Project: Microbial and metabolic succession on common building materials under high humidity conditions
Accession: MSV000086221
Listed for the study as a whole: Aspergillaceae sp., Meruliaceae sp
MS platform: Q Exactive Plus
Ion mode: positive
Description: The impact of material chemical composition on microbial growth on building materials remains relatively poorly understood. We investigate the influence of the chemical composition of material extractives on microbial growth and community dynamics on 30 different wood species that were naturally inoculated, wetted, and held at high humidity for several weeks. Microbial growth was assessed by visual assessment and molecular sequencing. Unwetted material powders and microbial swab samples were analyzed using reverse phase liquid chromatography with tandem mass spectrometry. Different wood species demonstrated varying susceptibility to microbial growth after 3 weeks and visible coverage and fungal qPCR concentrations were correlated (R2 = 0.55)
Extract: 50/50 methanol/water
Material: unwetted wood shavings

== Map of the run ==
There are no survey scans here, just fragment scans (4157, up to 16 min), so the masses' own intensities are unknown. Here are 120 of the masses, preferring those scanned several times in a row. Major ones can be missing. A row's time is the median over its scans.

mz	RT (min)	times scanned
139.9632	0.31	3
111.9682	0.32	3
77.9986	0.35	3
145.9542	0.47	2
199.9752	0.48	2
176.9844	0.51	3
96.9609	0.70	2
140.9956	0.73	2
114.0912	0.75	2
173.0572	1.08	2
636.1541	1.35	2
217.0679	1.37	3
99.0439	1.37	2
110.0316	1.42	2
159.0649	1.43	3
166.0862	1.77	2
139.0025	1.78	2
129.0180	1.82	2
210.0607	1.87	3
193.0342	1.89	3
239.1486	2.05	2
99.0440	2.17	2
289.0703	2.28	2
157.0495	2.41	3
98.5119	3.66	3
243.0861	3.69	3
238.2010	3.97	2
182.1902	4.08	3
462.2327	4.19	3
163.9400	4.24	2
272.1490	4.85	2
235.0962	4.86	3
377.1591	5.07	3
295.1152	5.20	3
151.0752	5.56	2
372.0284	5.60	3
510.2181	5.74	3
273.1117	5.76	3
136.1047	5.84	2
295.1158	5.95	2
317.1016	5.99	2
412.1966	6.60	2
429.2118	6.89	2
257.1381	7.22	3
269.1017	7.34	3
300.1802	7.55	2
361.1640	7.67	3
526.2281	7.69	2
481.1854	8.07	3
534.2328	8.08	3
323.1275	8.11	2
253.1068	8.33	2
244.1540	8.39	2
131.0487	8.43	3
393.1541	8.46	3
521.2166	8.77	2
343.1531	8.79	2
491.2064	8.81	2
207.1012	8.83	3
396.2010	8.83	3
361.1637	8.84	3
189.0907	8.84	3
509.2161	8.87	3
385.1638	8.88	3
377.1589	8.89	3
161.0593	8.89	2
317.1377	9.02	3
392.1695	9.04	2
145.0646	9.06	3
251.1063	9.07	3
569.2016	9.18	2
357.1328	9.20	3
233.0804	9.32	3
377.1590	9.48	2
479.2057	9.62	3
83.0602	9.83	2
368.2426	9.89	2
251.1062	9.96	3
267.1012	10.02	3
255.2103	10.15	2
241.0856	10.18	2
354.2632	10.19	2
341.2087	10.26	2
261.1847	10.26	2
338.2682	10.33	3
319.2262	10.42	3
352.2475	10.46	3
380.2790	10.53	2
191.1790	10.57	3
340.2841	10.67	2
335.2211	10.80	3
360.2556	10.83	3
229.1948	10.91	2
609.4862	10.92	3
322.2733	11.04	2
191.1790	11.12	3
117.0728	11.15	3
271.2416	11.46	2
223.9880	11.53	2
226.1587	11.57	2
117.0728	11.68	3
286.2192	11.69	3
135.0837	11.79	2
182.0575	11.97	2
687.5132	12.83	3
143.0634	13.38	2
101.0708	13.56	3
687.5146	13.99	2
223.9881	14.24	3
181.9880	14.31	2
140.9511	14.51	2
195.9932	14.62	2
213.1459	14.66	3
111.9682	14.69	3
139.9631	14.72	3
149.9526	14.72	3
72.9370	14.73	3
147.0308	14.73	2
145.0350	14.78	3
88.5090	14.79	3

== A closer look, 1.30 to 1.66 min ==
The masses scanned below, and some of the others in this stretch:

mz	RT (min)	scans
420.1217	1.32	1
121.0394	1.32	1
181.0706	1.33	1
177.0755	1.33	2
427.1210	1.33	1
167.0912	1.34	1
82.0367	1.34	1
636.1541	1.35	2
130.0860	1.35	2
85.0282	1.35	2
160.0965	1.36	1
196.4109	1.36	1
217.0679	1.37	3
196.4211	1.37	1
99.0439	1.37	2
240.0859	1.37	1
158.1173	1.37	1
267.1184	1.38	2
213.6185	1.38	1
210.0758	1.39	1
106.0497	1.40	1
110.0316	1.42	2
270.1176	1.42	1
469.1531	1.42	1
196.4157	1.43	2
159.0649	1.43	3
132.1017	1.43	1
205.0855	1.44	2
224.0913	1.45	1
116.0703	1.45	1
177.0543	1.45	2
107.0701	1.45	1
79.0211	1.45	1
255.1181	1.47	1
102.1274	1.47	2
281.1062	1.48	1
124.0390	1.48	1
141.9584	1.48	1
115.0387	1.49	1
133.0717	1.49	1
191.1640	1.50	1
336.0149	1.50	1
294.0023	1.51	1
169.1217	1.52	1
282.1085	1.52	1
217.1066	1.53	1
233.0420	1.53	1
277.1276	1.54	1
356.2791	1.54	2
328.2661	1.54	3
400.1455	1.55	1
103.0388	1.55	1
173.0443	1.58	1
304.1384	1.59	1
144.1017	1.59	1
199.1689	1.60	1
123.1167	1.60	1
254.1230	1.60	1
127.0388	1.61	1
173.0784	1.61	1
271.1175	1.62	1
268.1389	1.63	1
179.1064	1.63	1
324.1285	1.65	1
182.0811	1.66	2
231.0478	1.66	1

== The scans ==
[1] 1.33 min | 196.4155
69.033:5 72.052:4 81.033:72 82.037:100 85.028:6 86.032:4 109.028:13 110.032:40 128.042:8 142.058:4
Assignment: Formula: undetermined. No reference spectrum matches.

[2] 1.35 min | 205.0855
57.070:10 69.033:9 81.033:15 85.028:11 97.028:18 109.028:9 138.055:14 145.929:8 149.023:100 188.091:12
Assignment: The ion is C12H13O3+. Confidence 0.98.
Ranked candidates for C12H14O4 [M+H-H2O]+: Monobutyl phthalate, CCCCOC(=O)c1ccccc1C(=O)O 0.09 | Diethyl phthalate, CCOC(=O)c1ccccc1C(=O)OCC 0.05 | something else 0.86
Peaks: 149.023 C8H5O3+ | 109.028 C6H5O2+ | 97.028 C5H5O2+ | 85.028 C4H5O2+ | 81.033 C5H5O+ | 69.033 C4H5O+ | 57.070 C4H9+

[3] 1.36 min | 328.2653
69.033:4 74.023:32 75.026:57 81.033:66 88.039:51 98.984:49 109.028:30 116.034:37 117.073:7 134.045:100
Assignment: Fragments with one fitting formula: 116.034 C4H6NO3+, 109.028 C6H5O2+, 88.039 C3H6NO2+, 81.033 C5H5O+, 74.023 C2H4NO2+. Formula: undetermined. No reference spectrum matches.

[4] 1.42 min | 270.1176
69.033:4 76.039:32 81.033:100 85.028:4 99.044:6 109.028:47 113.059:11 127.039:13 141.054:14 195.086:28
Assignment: Tentative composition C9H20NO8+. This ion alone may not settle the call. Confidence 0.76.
Peaks: 195.086 C7H15O6+ | 141.054 C7H9O3+ | 127.039 C6H7O3+ | 113.059 C6H9O2+ | 109.028 C6H5O2+ | 99.044 C5H7O2+ | 81.033 C5H5O+ | 76.039 C2H6NO2+

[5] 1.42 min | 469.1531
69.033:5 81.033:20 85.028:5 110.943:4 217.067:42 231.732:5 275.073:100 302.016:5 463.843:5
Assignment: Fragments with one fitting formula: 81.033 C5H5O+. Candidate ion formulas, none certain: C23H25N4O5S+, score 0.19; C16H30NaO14+, score 0.14. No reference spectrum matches.

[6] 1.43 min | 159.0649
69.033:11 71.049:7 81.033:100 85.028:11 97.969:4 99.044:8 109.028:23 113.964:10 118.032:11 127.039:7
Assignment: Ion C7H11O4+, likely [M+H]+ of C7H10O4; structure open. Confidence 0.93.
Peaks: 127.039 C6H7O3+ | 109.028 C6H5O2+ | 99.044 C5H7O2+ | 85.028 C4H5O2+ | 81.033 C5H5O+ | 71.049 C4H7O+ | 69.033 C4H5O+

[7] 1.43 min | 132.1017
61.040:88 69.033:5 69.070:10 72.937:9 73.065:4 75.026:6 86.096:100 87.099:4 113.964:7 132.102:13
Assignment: Ion C6H14NO2+, likely [M+H]+ of C6H13NO2; structure open. Confidence 0.92. Likely class: Carboxylic acids and derivatives.
Ranked candidates for C6H13NO2 [M+H]+: Leucine, CC(C)CC(N)C(=O)O 0.23 | Isoleucine, CCC(C)C(N)C(=O)O 0.11 | Norleucine, CCCCC(N)C(=O)O 0.03 | something else 0.63
Peaks: 132.102 C6H14NO2+ precursor | 86.096 C5H12N+ | 69.070 C5H9+ | 69.033 C4H5O+

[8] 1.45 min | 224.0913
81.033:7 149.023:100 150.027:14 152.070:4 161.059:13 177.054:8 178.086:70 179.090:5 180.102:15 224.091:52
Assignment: Ion C11H14NO4+, likely [M+H]+ of C11H13NO4; structure open. Confidence 0.80.
Peaks: 224.091 C11H14NO4+ precursor | 180.102 C10H14NO2+ | 178.086 C10H12NO2+ | 177.054 C10H9O3+ | 161.059 C10H9O2+ | 152.070 C8H10NO2+ | 149.023 C8H5O3+ | 81.033 C5H5O+

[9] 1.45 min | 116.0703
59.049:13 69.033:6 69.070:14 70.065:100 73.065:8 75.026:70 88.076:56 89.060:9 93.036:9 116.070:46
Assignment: [M+H]+ of C5H9NO2, probably Proline, O=C(O)C1CCCN1. A better scan would help confirm this. Confidence 0.85.
Ranked candidates for C5H9NO2 [M+H]+: Proline, O=C(O)C1CCCN1 0.85 | something else 0.15
Peaks: 116.070 C5H10NO2+ precursor | 89.060 C4H9O2+ | 88.076 C4H10NO+ | 73.065 C4H9O+ | 70.065 C4H8N+ pyrrolinium (proline/pyrrolidine immonium) | 69.033 C4H5O+ | 59.049 C3H7O+

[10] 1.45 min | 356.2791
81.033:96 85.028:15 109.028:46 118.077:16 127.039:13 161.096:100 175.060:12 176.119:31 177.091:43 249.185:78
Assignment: [M+NH4]+ of C20H34O4; best candidate, uncertain: 1,4-bis(2-tert-butylperoxypropan-2-yl)benzene, CC(C)(C)OOC(C)(C)c1ccc(C(C)(C)OOC(C)(C)C)cc1. A better scan would help confirm this. Confidence 0.51.
Ranked candidates for C20H34O4 [M+NH4]+: 1,4-bis(2-tert-butylperoxypropan-2-yl)benzene, CC(C)(C)OOC(C)(C)c1ccc(C(C)(C)OOC(C)(C)C)cc1 0.51 | something else 0.49
Peaks: 177.091 C11H13O2+ | 176.119 C12H16O+• | 161.096 C11H13O+ | 127.039 C6H7O3+ | 118.077 C9H10+• | 109.028 C6H5O2+ | 85.028 C4H5O2+ | 81.033 C5H5O+

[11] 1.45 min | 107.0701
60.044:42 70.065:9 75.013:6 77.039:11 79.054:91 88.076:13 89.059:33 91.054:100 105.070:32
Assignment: The ion is C4H11O3+. Some main peaks are unassigned, so the spectrum may be mixed.

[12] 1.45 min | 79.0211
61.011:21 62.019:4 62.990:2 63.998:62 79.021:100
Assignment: Dimethyl sulfoxide, C[S+](C)[O-]; C2H6OS, [M+H]+. No standard was run. Confidence 0.90.
Ranked candidates for C2H6OS [M+H]+: Dimethyl sulfoxide, C[S+](C)[O-] 0.90 | something else 0.10
Peaks: 79.021 C2H7OS+ precursor | 61.011 C2H5S+

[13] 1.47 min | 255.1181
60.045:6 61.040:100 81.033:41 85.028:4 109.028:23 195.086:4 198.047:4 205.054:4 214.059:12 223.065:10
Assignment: Tentative composition C8H19N2O7+. This ion alone may not settle the call. Confidence 0.51.
Peaks: 195.086 C7H15O6+ | 109.028 C6H5O2+ | 81.033 C5H5O+ | 60.045 C2H6NO+

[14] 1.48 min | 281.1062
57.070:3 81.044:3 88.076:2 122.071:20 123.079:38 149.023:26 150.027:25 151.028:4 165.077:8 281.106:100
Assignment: Fragments with one fitting formula: 122.071 C6H8N3+, 88.076 C4H10NO+, 81.044 C4H5N2+, 57.070 C4H9+. Formula: undetermined. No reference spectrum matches.

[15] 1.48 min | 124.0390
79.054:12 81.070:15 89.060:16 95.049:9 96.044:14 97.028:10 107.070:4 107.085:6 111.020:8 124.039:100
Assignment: The ion is C6H6NO2+.

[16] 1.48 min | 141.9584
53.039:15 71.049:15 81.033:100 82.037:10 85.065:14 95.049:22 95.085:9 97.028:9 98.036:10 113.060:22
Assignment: Formula: undetermined. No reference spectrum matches.

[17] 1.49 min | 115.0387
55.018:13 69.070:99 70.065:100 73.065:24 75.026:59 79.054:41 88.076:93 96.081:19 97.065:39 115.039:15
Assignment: Precursor loses C2H4O2 to 55.018. Fragments with one fitting formula: 55.018 C3H3O+. Formula: undetermined. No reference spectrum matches.

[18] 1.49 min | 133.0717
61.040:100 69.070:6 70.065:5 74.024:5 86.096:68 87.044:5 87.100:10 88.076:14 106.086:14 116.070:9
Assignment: Ion C3H9N4O2+, likely [M+H]+ of C3H8N4O2; structure open. Confidence 0.97.
Ranked candidates for C3H8N4O2 [M+H]+: methylenediurea, NC(=O)NCNC(N)=O 0.17 | N-methyl-N-[[methyl(nitroso)amino]methyl]nitrous amide, CN(CN(C)N=O)N=O 0.06 | something else 0.77
Peaks: 74.024 C2H4NO2+

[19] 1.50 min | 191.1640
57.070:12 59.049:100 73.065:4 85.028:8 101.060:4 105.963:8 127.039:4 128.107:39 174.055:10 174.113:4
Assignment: Ion C10H23O3+, likely [M+H]+ of C10H22O3; structure open. Confidence 0.95.
Peaks: 101.060 C5H9O2+ | 59.049 C3H7O+ | 57.070 C4H9+

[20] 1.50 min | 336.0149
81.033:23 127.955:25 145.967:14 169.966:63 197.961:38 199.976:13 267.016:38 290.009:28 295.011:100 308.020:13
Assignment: Precursor loses CO to 308.020, CH2O2 to 290.009. Fragments with one fitting formula: 81.033 C5H5O+. Formula: undetermined. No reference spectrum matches.

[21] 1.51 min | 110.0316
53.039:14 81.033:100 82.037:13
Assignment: The ion is C6H5O2+. The selected precursor is its M+1 isotope peak. Confidence 0.98.

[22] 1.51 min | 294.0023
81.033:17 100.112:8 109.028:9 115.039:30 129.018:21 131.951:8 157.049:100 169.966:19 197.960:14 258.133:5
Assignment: Fragments with one fitting formula: 157.049 C7H9O4+, 129.018 C5H5O4+, 115.039 C5H7O3+, 109.028 C6H5O2+, 81.033 C5H5O+. Formula: undetermined. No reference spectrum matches.

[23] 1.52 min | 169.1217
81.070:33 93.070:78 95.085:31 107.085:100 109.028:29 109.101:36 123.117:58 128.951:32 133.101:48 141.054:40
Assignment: Ion C10H17O2+, likely [M+H]+ of C10H16O2; structure open. Confidence 0.94.
Peaks: 133.101 C10H13+ | 123.117 C9H15+ | 109.101 C8H13+ | 107.085 C8H11+ | 95.085 C7H11+ | 93.070 C7H9+ | 81.070 C6H9+

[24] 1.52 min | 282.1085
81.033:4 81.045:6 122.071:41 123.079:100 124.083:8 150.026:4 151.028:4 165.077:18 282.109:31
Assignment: Candidate ion formulas, none certain: C12H16N3O5+, score 0.59; C13H20N3S2+, score 0.29. The first would be C12H15N3O5 as [M+H]+. Under C12H16N3O5+: assigned ions: 122.071 C6H8N3+, 81.045 C4H5N2+, 81.033 C5H5O+. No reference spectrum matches.

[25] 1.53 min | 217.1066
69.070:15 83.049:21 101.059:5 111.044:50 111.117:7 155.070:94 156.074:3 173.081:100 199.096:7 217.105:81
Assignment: The ion is C10H17O5+. Confidence 0.93.
Peaks: 217.105 C10H17O5+ precursor | 199.096 C10H15O4+ | 173.081 C8H13O4+ | 155.070 C8H11O3+ | 111.117 C8H15+ | 111.044 C6H7O2+ | 101.059 C5H9O2+ | 83.049 C5H7O+ | 69.070 C5H9+

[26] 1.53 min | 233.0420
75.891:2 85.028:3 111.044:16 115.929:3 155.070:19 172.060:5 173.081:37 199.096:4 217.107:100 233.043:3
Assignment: The ion is C7H14KO6+. This ion alone may not settle the call. Some main peaks are unassigned, so the spectrum may be mixed.

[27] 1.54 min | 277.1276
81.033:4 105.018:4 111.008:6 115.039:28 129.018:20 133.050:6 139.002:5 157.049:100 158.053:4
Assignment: Level 2: Triethyl citrate | C12H20O7 | [M+H]+ | CCOC(=O)CC(O)(CC(=O)OCC)C(=O)OCC.
Peaks: 157.049 C7H9O4+ | 133.050 C5H9O4+ | 129.018 C5H5O4+ | 115.039 C5H7O3+ | 111.008 C5H3O3+ | 105.018 C3H5O4+

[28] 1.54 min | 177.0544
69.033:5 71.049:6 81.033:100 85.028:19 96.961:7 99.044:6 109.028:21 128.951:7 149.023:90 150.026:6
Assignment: [M+H-H2O]+ of C10H10O4; best candidate, uncertain: Monoethyl phthalate, CCOC(=O)c1ccccc1C(=O)O. Confidence 0.54.
Ranked candidates for C10H10O4 [M+H-H2O]+: Monoethyl phthalate, CCOC(=O)c1ccccc1C(=O)O 0.54 | something else 0.46
Peaks: 149.023 C8H5O3+ | 109.028 C6H5O2+ | 85.028 C4H5O2+ | 81.033 C5H5O+ | 69.033 C4H5O+

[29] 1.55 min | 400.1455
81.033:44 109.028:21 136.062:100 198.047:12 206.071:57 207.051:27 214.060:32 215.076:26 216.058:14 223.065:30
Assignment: Tentative composition C15H22N5O8+. Confidence 0.62.
Ranked candidates for C15H21N5O8 [M+H]+: Nc1ncnc2c1ncn2C1OC(CO)C(O)C1OC1OC(CO)C(O)C1O 0.23 | Ribosyladenosine, Nc1ncnc2c1ncn2C1(C2OC(CO)C(O)C2O)OC(CO)C(O)C1O 0.07 | Nc1ncnc2c1ncn2C1OC(COC2OC(CO)C(O)C2O)C(O)C1O 0.07 | Nc1ncnc2c1ncn2C1OC(CO)C(OC2OC(CO)C(O)C2O)C1O 0.04 | something else 0.59
Peaks: 207.051 C8H7N4O3+ | 206.071 C13H8N3+ | 136.062 C5H6N5+ | 109.028 C6H5O2+ | 81.033 C5H5O+

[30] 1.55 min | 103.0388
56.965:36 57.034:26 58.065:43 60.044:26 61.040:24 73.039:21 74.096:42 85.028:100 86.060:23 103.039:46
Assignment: Ion C4H7O3+, likely [M+H]+ of C4H6O3; structure open.

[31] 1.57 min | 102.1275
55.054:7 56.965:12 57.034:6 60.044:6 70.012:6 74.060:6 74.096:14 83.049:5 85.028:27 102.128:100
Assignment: The ion is C6H16N+.

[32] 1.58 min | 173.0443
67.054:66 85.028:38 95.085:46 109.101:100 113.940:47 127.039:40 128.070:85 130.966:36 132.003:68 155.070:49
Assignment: Tentative composition C7H9O5+. Some main peaks are unassigned, so the spectrum may be mixed.

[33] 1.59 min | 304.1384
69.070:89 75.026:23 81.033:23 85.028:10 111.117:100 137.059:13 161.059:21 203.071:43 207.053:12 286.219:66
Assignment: Tentative composition C13H22NO7+. Confidence 0.63.
Peaks: 207.053 C10H9NO4+• | 203.071 C12H11O3+ | 161.059 C10H9O2+ | 137.059 C8H9O2+ | 111.117 C8H15+ | 85.028 C4H5O2+ | 81.033 C5H5O+ | 69.070 C5H9+

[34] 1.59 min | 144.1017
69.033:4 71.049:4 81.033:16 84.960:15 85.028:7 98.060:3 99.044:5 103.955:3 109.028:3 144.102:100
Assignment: The ion is C7H14NO2+. Confidence 0.95.
Peaks: 144.102 C7H14NO2+ precursor | 99.044 C5H7O2+ | 98.060 C5H8NO+ | 85.028 C4H5O2+ | 81.033 C5H5O+ | 71.049 C4H7O+ | 69.033 C4H5O+

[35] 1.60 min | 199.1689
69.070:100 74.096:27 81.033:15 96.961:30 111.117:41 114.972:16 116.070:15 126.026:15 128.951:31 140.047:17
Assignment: Ion C12H23O2+, likely [M+H]+ of C12H22O2; structure open. Confidence 0.77.
Peaks: 111.117 C8H15+ | 81.033 C5H5O+ | 69.070 C5H9+

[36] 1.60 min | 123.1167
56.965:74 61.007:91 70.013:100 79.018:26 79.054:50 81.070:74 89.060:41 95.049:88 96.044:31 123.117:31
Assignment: Tentative composition C9H15+. The call may need more than this one scan.

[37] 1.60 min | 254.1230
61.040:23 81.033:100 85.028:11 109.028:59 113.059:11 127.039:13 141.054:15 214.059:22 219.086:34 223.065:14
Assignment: The ion is C9H20NO7+. Confidence 0.93.
Ranked candidates for C9H16O7 [M+NH4]+: COC1C(O)C(O)C(O)C(O)C1OC(C)=O 0.14 | COC1OC(CO)C(OC(C)=O)C(O)C1O 0.12 | [(3R,6R)-3,4,6-trihydroxy-5-methoxyoxan-2-yl]methyl acetate, COC1C(O)OC(COC(C)=O)C(O)C1O 0.11 | methyl 6-O-acetyl-galactoside, COC1OC(COC(C)=O)C(O)C(O)C1O 0.07 | something else 0.56
Peaks: 219.086 C9H15O6+ | 141.054 C7H9O3+ | 127.039 C6H7O3+ | 113.059 C6H9O2+ | 109.028 C6H5O2+ | 85.028 C4H5O2+ | 81.033 C5H5O+

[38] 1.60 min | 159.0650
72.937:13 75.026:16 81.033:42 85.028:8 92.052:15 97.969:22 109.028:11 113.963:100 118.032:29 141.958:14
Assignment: Ion C7H11O4+, likely [M+H]+ of C7H10O4; structure open. Some main peaks are unassigned, so the spectrum may be mixed.

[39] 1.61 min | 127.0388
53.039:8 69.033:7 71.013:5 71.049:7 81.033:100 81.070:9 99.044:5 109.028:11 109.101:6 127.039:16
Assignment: The ion is C6H7O3+. Possibly formed in the source. Confidence 1.00.
Peaks: 127.039 C6H7O3+ precursor | 109.028 C6H5O2+ | 99.044 C5H7O2+ | 81.033 C5H5O+ | 71.049 C4H7O+ | 71.013 C3H3O2+ | 69.033 C4H5O+ | 53.039 C4H5+

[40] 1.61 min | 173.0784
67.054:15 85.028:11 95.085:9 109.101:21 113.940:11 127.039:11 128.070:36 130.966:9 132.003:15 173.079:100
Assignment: Tentative composition C6H14NaO4+. The call may need more than this one scan.

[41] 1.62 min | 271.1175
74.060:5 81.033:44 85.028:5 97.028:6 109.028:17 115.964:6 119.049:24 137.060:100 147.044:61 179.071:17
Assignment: Ion C13H19O6+, likely [M+H]+ of C13H18O6; structure open. Confidence 0.93.
Peaks: 179.071 C10H11O3+ | 147.044 C9H7O2+ | 137.060 C8H9O2+ | 119.049 C8H7O+ | 109.028 C6H5O2+ | 97.028 C5H5O2+ | 85.028 C4H5O2+ | 81.033 C5H5O+

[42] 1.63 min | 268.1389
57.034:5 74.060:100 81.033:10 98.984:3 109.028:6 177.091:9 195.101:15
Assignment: Tentatively voglibose, OCC(CO)NC1CC(O)(CO)C(O)C(O)C1O or a related isomer (C10H21NO7, [M+H]+). Confidence 0.63.
Ranked candidates for C10H21NO7 [M+H]+: voglibose, OCC(CO)NC1CC(O)(CO)C(O)C(O)C1O 0.43 | COC1OC(COCC(O)CN)C(O)C(O)C1O 0.04 | something else 0.53
Peaks: 109.028 C6H5O2+ | 81.033 C5H5O+ | 74.060 C3H8NO+ | 57.034 C3H5O+

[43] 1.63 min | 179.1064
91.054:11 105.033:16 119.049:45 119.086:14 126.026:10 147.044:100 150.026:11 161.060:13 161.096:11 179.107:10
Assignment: Ion C11H15O2+, likely [M+H]+ of C11H14O2; structure open. Some main peaks are unassigned, so the spectrum may be mixed.

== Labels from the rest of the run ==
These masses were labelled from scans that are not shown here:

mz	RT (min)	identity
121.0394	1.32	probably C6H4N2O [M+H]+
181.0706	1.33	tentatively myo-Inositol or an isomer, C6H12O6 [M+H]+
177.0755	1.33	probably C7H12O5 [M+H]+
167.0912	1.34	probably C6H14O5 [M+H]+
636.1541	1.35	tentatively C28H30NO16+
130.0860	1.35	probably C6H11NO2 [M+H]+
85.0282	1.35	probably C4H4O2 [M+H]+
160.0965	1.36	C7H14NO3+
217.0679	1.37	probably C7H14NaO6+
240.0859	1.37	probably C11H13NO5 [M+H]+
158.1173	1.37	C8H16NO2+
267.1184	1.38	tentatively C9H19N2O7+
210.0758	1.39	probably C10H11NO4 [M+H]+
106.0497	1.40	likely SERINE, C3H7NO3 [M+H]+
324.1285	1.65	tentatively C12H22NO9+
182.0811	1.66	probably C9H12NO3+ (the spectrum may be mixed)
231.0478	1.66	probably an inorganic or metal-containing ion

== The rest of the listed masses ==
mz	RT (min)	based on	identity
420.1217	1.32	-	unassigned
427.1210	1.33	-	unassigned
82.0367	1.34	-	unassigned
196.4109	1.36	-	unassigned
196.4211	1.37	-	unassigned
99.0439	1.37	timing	probably [M+H-NH3]+ of the molecule that gives 116.0703 (likely Proline)
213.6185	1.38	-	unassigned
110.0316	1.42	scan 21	perhaps an isotope peak of C6H5O2+
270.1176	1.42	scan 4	tentatively C9H20NO8+
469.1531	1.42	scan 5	unassigned
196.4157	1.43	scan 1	unassigned
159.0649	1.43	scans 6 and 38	probably C7H10O4 [M+H]+
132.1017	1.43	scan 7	probably C6H13NO2 [M+H]+
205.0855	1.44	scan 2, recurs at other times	C12H13O3+ (perhaps background, or a peak's tail)
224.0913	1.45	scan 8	probably C11H13NO4 [M+H]+
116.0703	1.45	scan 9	likely Proline, C5H9NO2 [M+H]+
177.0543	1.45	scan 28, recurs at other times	tentatively Monoethyl phthalate, C10H10O4 [M+H-H2O]+, usually a lab contaminant (perhaps background, or a peak's tail)
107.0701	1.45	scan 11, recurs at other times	probably C4H11O3+ (the spectrum may be mixed) (perhaps background, or a peak's tail)
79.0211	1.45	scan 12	Dimethyl sulfoxide, C2H6OS [M+H]+, usually a lab contaminant
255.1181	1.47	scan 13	tentatively C8H19N2O7+
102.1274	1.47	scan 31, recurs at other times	probably C6H16N+ (perhaps background, or a peak's tail)
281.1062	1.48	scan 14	unassigned
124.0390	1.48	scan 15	probably C6H6NO2+
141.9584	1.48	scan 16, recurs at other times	unassigned (perhaps background, or a peak's tail)
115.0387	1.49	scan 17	unassigned
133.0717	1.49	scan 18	probably C3H8N4O2 [M+H]+
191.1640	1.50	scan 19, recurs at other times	probably C10H22O3 [M+H]+ (perhaps background, or a peak's tail)
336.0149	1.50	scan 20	unassigned
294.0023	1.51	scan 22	unassigned
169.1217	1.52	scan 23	probably C10H16O2 [M+H]+
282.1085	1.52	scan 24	unassigned
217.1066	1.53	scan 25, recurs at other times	C10H17O5+ (perhaps background, or a peak's tail)
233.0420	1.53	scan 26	probably C7H14KO6+ (the spectrum may be mixed)
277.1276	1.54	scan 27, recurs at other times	putatively Triethyl citrate, C12H20O7 [M+H]+, usually a lab contaminant (perhaps background, or a peak's tail)
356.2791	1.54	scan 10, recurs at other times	tentatively 1,4-bis(2-tert-butylperoxypropan-2-yl)benzene, C20H34O4 [M+NH4]+, usually a lab contaminant (perhaps background, or a peak's tail)
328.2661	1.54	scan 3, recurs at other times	unassigned (perhaps background, or a peak's tail)
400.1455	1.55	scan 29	tentatively C15H22N5O8+
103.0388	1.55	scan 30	probably C4H6O3 [M+H]+
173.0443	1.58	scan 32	tentatively C7H9O5+ (the spectrum may be mixed)
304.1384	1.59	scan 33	tentatively C13H22NO7+
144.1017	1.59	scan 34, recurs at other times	C7H14NO2+ (perhaps background, or a peak's tail)
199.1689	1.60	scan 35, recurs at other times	probably C12H22O2 [M+H]+ (perhaps background, or a peak's tail)
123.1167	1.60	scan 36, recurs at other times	tentatively C9H15+ (perhaps background, or a peak's tail)
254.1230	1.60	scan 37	C9H20NO7+
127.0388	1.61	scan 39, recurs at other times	C6H7O3+ (perhaps background, or a peak's tail)
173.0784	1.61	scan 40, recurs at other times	tentatively C6H14NaO4+ (perhaps background, or a peak's tail)
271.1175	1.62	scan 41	probably C13H18O6 [M+H]+
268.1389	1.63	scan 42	tentatively voglibose or an isomer, C10H21NO7 [M+H]+
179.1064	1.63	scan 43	probably C11H14O2 [M+H]+ (the spectrum may be mixed)

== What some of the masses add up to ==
- At 1.45 min, 2 masses probably come from one molecule, likely Proline (C5H9NO2): 116.0703 [M+H]+ and 99.0439 [M+H-NH3]+.